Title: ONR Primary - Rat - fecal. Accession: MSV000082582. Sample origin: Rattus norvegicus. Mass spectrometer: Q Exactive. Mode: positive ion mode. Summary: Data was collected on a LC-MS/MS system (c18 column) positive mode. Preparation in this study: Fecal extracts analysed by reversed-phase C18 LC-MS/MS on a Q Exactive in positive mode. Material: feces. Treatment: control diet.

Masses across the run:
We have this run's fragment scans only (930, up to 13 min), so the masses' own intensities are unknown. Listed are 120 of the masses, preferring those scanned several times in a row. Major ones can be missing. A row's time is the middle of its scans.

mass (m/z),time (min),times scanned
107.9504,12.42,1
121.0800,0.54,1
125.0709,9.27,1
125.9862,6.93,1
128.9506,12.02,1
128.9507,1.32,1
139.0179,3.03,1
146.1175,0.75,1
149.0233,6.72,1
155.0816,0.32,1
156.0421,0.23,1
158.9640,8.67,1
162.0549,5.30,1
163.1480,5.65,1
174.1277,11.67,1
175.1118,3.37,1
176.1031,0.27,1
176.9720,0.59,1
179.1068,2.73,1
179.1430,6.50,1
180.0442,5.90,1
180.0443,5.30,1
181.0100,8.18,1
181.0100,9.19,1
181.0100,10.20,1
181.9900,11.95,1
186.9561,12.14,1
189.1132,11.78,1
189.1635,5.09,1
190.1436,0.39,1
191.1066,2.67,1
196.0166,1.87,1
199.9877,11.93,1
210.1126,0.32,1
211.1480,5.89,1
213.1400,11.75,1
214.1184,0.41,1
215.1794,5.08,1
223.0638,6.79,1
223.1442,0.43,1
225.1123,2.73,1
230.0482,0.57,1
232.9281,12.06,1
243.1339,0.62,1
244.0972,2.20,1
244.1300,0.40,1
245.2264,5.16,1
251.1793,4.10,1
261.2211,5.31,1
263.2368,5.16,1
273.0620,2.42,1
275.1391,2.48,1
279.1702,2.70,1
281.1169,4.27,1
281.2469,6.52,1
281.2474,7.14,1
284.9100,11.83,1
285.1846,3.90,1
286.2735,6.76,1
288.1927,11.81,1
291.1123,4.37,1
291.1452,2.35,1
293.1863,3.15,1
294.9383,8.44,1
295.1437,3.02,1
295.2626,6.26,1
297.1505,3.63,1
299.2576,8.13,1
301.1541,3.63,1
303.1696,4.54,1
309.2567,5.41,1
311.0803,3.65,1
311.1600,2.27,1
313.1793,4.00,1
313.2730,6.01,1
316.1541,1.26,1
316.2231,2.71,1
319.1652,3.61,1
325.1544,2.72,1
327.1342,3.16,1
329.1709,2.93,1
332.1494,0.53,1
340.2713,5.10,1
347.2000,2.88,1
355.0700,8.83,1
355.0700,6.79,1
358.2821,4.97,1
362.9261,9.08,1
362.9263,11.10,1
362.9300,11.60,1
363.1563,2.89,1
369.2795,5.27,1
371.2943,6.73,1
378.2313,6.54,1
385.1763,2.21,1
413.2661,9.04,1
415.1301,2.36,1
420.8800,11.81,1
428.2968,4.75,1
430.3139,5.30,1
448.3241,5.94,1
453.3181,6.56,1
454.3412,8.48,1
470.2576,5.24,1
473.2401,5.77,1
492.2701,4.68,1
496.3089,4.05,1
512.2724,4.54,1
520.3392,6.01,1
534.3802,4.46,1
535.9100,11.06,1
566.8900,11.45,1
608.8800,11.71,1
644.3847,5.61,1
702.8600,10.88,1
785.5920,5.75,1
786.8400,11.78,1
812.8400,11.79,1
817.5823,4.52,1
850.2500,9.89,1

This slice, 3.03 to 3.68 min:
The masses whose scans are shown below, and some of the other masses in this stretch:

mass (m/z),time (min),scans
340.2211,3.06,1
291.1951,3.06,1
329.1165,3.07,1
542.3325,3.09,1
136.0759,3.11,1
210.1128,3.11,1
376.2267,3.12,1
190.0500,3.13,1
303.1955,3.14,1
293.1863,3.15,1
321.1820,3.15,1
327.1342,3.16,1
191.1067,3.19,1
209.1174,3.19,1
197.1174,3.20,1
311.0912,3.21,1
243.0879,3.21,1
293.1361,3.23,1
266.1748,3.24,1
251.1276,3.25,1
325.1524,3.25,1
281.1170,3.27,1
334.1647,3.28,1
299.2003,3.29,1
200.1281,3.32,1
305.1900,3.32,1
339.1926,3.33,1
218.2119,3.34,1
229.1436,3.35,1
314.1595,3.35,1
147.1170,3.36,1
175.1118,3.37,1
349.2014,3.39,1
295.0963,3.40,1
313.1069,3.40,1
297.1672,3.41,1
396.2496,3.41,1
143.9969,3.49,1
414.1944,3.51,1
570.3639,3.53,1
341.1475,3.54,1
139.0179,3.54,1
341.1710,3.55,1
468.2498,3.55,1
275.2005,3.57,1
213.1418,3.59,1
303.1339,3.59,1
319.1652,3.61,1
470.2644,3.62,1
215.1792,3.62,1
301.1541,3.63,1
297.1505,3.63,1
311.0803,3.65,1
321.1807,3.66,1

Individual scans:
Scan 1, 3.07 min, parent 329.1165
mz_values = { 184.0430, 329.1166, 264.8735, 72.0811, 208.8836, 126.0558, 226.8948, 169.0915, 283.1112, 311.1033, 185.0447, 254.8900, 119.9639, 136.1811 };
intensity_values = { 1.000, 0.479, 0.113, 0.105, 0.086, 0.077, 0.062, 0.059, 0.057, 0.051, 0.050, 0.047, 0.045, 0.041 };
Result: Fragments with one fitting formula: 126.0558 C6H8NO2+, 72.0811 C4H10N+. Candidate ion formulas, none certain: C14H21N2O5S+ 0.73. Top candidate: [M+H]+ of C14H20N2O5S. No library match.

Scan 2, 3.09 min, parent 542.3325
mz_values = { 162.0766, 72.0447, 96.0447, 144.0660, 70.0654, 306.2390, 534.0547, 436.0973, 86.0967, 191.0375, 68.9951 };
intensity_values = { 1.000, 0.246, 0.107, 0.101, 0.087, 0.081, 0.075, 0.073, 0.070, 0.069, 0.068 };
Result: Fragments with one fitting formula: 144.0660 C6H10NO3+, 96.0447 C5H6NO+, 86.0967 C5H12N+, 72.0447 C3H6NO+, 70.0654 C4H8N+. Candidate ion formulas, none certain: C28H48NO9+ 0.70. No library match.

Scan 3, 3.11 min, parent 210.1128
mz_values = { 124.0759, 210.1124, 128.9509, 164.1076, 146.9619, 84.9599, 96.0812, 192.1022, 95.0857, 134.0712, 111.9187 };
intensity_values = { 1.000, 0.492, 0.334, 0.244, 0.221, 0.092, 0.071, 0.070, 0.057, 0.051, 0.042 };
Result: Precursor loses CH2O2 to 164.1076. C11H16NO3+; most likely C11H15NO3 as [M+H]+. No structure assigned.

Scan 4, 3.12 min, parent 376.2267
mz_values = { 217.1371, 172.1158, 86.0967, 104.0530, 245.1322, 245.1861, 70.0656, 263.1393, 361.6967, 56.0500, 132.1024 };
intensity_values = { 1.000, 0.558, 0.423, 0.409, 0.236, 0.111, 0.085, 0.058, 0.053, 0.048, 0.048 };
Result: C17H34N3O4S+; most likely C17H33N3O4S as [M+H]+. No structure assigned. This scan alone may not settle the call.

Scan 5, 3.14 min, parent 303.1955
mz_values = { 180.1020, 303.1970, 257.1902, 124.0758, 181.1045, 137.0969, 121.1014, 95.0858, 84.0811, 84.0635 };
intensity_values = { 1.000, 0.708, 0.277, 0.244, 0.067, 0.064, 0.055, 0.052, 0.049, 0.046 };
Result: Precursor loses CH2O2 to 257.1902. Ion formula C19H27O3+; adduct and structure open. This scan alone may not settle the call. Some main peaks are unassigned, so the spectrum may be mixed.

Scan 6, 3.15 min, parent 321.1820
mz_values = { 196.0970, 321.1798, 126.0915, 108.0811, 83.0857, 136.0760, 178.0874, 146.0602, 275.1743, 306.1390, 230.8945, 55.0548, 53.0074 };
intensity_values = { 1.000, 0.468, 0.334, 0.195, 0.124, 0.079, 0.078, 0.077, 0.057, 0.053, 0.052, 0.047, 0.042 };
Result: Tentative composition C17H25N2O4+.

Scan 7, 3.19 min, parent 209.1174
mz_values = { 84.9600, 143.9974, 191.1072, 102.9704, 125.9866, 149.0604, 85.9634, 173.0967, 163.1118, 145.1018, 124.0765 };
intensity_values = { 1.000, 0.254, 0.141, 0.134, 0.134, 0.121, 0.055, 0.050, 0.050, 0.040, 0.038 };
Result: Precursor loses H2O to 191.1072. Ion formula C12H17O3+; adduct and structure open. This scan alone may not settle the call. Some main peaks are unassigned, so the spectrum may be mixed.

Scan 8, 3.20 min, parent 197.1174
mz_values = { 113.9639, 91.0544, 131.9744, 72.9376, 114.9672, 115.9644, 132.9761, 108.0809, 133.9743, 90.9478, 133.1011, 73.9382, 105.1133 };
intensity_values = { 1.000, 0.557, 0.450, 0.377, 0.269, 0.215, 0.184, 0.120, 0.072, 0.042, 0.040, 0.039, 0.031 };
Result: Ion formula C11H17O3+; adduct and structure open. This scan alone may not settle the call. Some main peaks are unassigned, so the spectrum may be mixed.

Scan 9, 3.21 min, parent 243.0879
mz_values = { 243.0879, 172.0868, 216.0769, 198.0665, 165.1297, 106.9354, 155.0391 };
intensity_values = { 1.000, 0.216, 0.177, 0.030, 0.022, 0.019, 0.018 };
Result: lumichrome, Cc1cc2nc3[nH]c(=O)[nH]c(=O)c3nc2cc1C; C12H10N4O2, [M+H]+. No standard was run. Likely class: Pteridines and derivatives.
Possible structures for C12H10N4O2 [M+H]+ (probability):
- lumichrome, Cc1cc2nc3[nH]c(=O)[nH]c(=O)c3nc2cc1C 0.92
- other 0.08

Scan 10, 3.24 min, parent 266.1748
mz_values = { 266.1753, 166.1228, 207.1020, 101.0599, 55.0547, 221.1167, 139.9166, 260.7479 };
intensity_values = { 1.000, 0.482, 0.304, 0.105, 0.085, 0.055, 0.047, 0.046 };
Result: Ion formula C15H24NO3+; adduct and structure open.

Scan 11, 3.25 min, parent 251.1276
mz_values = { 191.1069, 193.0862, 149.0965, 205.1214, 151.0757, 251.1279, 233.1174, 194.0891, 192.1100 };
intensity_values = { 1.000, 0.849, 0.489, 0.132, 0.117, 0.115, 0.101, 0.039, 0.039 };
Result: C14H19O4+; most likely C14H18O4 as [M+H]+. No structure assigned.

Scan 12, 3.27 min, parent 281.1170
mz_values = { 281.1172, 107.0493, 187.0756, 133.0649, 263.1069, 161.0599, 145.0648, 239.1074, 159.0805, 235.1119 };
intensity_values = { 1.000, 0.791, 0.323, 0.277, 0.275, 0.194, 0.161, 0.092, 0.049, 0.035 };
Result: Ion formula C18H17O3+; adduct and structure open.

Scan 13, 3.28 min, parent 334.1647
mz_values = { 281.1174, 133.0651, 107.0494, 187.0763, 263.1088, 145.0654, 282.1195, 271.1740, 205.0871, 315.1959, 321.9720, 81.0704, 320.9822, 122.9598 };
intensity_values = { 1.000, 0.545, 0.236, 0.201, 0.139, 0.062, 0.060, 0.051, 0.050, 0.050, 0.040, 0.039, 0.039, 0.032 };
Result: C18H24NO5+; most likely C18H20O5 as [M+NH4]+. No structure assigned.

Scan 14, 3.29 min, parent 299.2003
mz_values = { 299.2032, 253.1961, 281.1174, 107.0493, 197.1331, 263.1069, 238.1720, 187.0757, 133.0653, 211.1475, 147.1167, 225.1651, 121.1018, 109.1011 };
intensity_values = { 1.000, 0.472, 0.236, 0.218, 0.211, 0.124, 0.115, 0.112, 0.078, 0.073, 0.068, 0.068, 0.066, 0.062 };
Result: Precursor loses CH2O2 to 253.1961. Fragments with one fitting formula: 147.1167 C11H15+, 121.1018 C9H13+, 109.1011 C8H13+, 107.0493 C7H7O+. No formula scored well. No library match.

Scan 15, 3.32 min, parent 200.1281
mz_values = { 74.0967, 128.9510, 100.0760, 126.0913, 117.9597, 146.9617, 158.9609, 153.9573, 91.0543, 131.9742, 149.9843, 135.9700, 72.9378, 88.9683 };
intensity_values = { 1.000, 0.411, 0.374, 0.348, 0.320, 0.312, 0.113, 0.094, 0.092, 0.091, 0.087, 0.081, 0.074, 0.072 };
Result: Ion formula C10H18NO3+; adduct and structure open.

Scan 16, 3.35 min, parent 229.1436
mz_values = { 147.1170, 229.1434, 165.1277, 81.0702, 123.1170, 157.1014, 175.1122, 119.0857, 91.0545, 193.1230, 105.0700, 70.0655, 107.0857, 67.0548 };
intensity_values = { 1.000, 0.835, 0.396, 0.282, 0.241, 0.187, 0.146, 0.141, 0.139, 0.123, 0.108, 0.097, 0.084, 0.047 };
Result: Tentative: FA 12:2;O2 (C12H20O4, [M+H]+). Only the carbons, unsaturation and extra oxygens of the chain are known.

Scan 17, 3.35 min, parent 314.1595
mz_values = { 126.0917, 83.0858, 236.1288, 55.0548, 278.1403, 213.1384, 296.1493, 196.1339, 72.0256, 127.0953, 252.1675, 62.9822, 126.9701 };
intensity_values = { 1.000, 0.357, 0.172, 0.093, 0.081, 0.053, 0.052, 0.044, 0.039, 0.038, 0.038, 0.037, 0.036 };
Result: Ion formula C15H24NO6+; adduct and structure open.

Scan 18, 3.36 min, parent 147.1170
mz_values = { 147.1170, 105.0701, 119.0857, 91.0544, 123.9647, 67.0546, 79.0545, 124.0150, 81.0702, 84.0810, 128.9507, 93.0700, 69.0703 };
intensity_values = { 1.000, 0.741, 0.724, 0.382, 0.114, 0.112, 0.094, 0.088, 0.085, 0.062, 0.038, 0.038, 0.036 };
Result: Ion formula C11H15+; adduct and structure open.

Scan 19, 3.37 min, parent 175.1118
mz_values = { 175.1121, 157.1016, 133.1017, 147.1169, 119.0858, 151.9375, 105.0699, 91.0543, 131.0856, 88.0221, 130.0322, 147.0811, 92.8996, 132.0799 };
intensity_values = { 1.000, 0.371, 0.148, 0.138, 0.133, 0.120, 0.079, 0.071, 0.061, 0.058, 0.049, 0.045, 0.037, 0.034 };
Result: Ion formula C12H15O+; adduct and structure open. May be an in-source fragment.

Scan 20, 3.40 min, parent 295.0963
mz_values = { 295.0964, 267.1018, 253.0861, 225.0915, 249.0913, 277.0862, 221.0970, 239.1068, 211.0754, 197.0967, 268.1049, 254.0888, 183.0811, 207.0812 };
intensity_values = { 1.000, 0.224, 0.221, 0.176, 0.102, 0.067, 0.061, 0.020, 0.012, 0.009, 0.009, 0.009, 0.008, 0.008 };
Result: Ion formula C18H15O4+; adduct and structure open.

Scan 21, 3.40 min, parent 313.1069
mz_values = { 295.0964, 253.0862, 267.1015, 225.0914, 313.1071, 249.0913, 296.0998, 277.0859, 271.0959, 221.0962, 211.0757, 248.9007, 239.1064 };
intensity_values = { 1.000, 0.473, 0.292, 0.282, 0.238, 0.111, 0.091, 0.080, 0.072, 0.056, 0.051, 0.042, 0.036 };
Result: C18H17O5+; most likely C18H16O5 as [M+H]+. No structure assigned.

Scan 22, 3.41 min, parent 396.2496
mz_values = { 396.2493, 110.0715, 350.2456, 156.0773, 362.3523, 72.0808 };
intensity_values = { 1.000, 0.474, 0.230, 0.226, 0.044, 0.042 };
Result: C20H34N3O5+; most likely C20H33N3O5 as [M+H]+. No structure assigned.
Possible structures for C20H33N3O5 [M+H]+ (probability):
- O=C(O)CCCCCCCCCCCCC(=O)NC(Cc1cnc[nH]1)C(=O)O (in silico) 0.18
- other 0.82

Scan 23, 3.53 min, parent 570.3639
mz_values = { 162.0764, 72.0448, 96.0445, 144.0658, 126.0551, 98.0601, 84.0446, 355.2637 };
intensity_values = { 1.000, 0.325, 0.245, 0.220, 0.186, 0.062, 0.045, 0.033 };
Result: C30H52NO9+; most likely C30H51NO9 as [M+H]+. No structure assigned.

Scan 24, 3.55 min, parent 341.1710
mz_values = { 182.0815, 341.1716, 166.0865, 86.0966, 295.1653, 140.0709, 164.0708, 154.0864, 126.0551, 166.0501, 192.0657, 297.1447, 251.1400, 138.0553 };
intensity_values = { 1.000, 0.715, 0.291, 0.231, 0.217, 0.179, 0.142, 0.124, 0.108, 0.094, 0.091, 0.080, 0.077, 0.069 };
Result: Ion formula C16H25N2O6+; adduct and structure open.

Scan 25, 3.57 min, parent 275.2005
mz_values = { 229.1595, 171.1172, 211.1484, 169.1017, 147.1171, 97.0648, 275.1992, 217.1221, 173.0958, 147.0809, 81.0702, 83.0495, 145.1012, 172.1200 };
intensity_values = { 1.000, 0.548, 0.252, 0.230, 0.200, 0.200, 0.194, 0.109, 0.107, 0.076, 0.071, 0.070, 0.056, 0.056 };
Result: Ion formula C18H27O2+; adduct and structure open.

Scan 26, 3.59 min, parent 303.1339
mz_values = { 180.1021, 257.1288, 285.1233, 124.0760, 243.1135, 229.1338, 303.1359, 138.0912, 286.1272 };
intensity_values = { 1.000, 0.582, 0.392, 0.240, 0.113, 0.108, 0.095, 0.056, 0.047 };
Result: C16H19N2O4+; most likely C16H18N2O4 as [M+H]+. No structure assigned.
Possible structures for C16H18N2O4 [M+H]+ (probability):
- C=CC1=C(C)C(=CC2=C(C)C(CCC(=O)O)C(=O)N2)NC1=O 0.17
- other 0.83

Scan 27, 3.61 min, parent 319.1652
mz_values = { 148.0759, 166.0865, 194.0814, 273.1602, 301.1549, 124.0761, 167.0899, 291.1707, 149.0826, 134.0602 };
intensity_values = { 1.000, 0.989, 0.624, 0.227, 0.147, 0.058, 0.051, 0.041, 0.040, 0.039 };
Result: C17H23N2O4+; most likely C17H22N2O4 as [M+H]+. No structure assigned.

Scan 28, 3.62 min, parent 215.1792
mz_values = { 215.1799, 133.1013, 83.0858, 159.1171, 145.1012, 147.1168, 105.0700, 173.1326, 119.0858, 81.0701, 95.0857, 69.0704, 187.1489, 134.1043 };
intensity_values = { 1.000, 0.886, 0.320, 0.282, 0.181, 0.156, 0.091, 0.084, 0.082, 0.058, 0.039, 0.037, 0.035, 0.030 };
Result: Ion formula C16H23+; adduct and structure open.

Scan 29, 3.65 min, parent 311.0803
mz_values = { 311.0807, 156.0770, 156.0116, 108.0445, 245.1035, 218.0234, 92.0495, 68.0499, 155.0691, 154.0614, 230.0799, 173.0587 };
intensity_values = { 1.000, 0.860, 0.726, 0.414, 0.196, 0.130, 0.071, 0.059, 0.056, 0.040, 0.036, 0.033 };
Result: [M+H]+, C12H14N4O4S, COc1cc(NS(=O)(=O)c2ccc(N)cc2)nc(OC)n1, Sulfadimethoxine [level 2] Could also be Sulfadoxine (COc1ncnc(NS(=O)(=O)c2ccc(N)cc2)c1OC).

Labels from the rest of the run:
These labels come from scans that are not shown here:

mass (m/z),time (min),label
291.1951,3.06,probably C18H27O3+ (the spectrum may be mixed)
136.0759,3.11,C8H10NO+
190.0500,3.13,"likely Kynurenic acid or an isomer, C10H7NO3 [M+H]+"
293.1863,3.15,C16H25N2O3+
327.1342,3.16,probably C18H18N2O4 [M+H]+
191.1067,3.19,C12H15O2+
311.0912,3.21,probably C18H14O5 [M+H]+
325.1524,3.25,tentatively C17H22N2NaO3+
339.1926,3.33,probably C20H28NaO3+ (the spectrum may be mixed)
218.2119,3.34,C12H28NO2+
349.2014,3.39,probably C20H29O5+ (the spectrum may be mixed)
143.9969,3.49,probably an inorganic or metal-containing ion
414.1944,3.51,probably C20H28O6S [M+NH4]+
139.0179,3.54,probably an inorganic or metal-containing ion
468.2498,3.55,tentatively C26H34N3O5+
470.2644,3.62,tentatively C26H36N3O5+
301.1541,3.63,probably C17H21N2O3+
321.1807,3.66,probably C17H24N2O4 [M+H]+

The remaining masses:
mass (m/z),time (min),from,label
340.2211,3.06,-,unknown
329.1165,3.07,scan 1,unknown
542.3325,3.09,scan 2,unknown
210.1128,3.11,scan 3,probably C11H15NO3 [M+H]+
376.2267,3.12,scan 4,probably C17H33N3O4S [M+H]+
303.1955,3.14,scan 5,probably C19H27O3+ (the spectrum may be mixed)
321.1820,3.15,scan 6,tentatively C17H25N2O4+
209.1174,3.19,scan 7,probably C12H17O3+ (the spectrum may be mixed)
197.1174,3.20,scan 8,probably C11H17O3+ (the spectrum may be mixed)
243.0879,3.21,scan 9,"lumichrome, C12H10N4O2 [M+H]+"
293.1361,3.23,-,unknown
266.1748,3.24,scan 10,C15H24NO3+
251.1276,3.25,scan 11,probably C14H18O4 [M+H]+
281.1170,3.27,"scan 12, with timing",probably [M+H-2H2O]+ of the molecule that gives 334.1647 (C18H20O5)
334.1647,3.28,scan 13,probably C18H20O5 [M+NH4]+
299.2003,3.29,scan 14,unknown
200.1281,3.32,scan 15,C10H18NO3+
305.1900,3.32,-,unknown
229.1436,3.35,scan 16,"tentatively FA 12:2;O2 or an isomer, C12H20O4 [M+H]+"
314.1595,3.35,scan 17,C15H24NO6+
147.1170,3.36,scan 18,C11H15+
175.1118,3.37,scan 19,C12H15O+
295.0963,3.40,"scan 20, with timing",probably [M+H-H2O]+ of the molecule that gives 313.1069 (C18H16O5)
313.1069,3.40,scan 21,probably C18H16O5 [M+H]+
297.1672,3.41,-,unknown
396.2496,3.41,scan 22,probably C20H33N3O5 [M+H]+
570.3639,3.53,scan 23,probably C30H51NO9 [M+H]+
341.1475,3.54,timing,probably [M+Na]+ of the molecule that gives 319.1652 (C17H22N2O4)
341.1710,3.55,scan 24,C16H25N2O6+
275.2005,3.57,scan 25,C18H27O2+
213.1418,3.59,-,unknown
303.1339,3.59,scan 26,probably C16H18N2O4 [M+H]+
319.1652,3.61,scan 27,probably C17H22N2O4 [M+H]+
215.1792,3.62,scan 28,C16H23+
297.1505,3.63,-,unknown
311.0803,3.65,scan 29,"putatively Sulfadimethoxine or an isomer, C12H14N4O4S [M+H]+, often an added standard"

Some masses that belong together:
- At 3.28 min, 2 masses probably come from one molecule, C18H20O5: 334.1647 [M+NH4]+ and 281.1170 [M+H-2H2O]+.
- At 3.40 min, 2 masses probably come from one molecule, C18H16O5: 313.1069 [M+H]+ and 295.0963 [M+H-H2O]+.
- At 3.61 min, 2 masses probably come from one molecule, C17H22N2O4: 319.1652 [M+H]+ and 341.1475 [M+Na]+.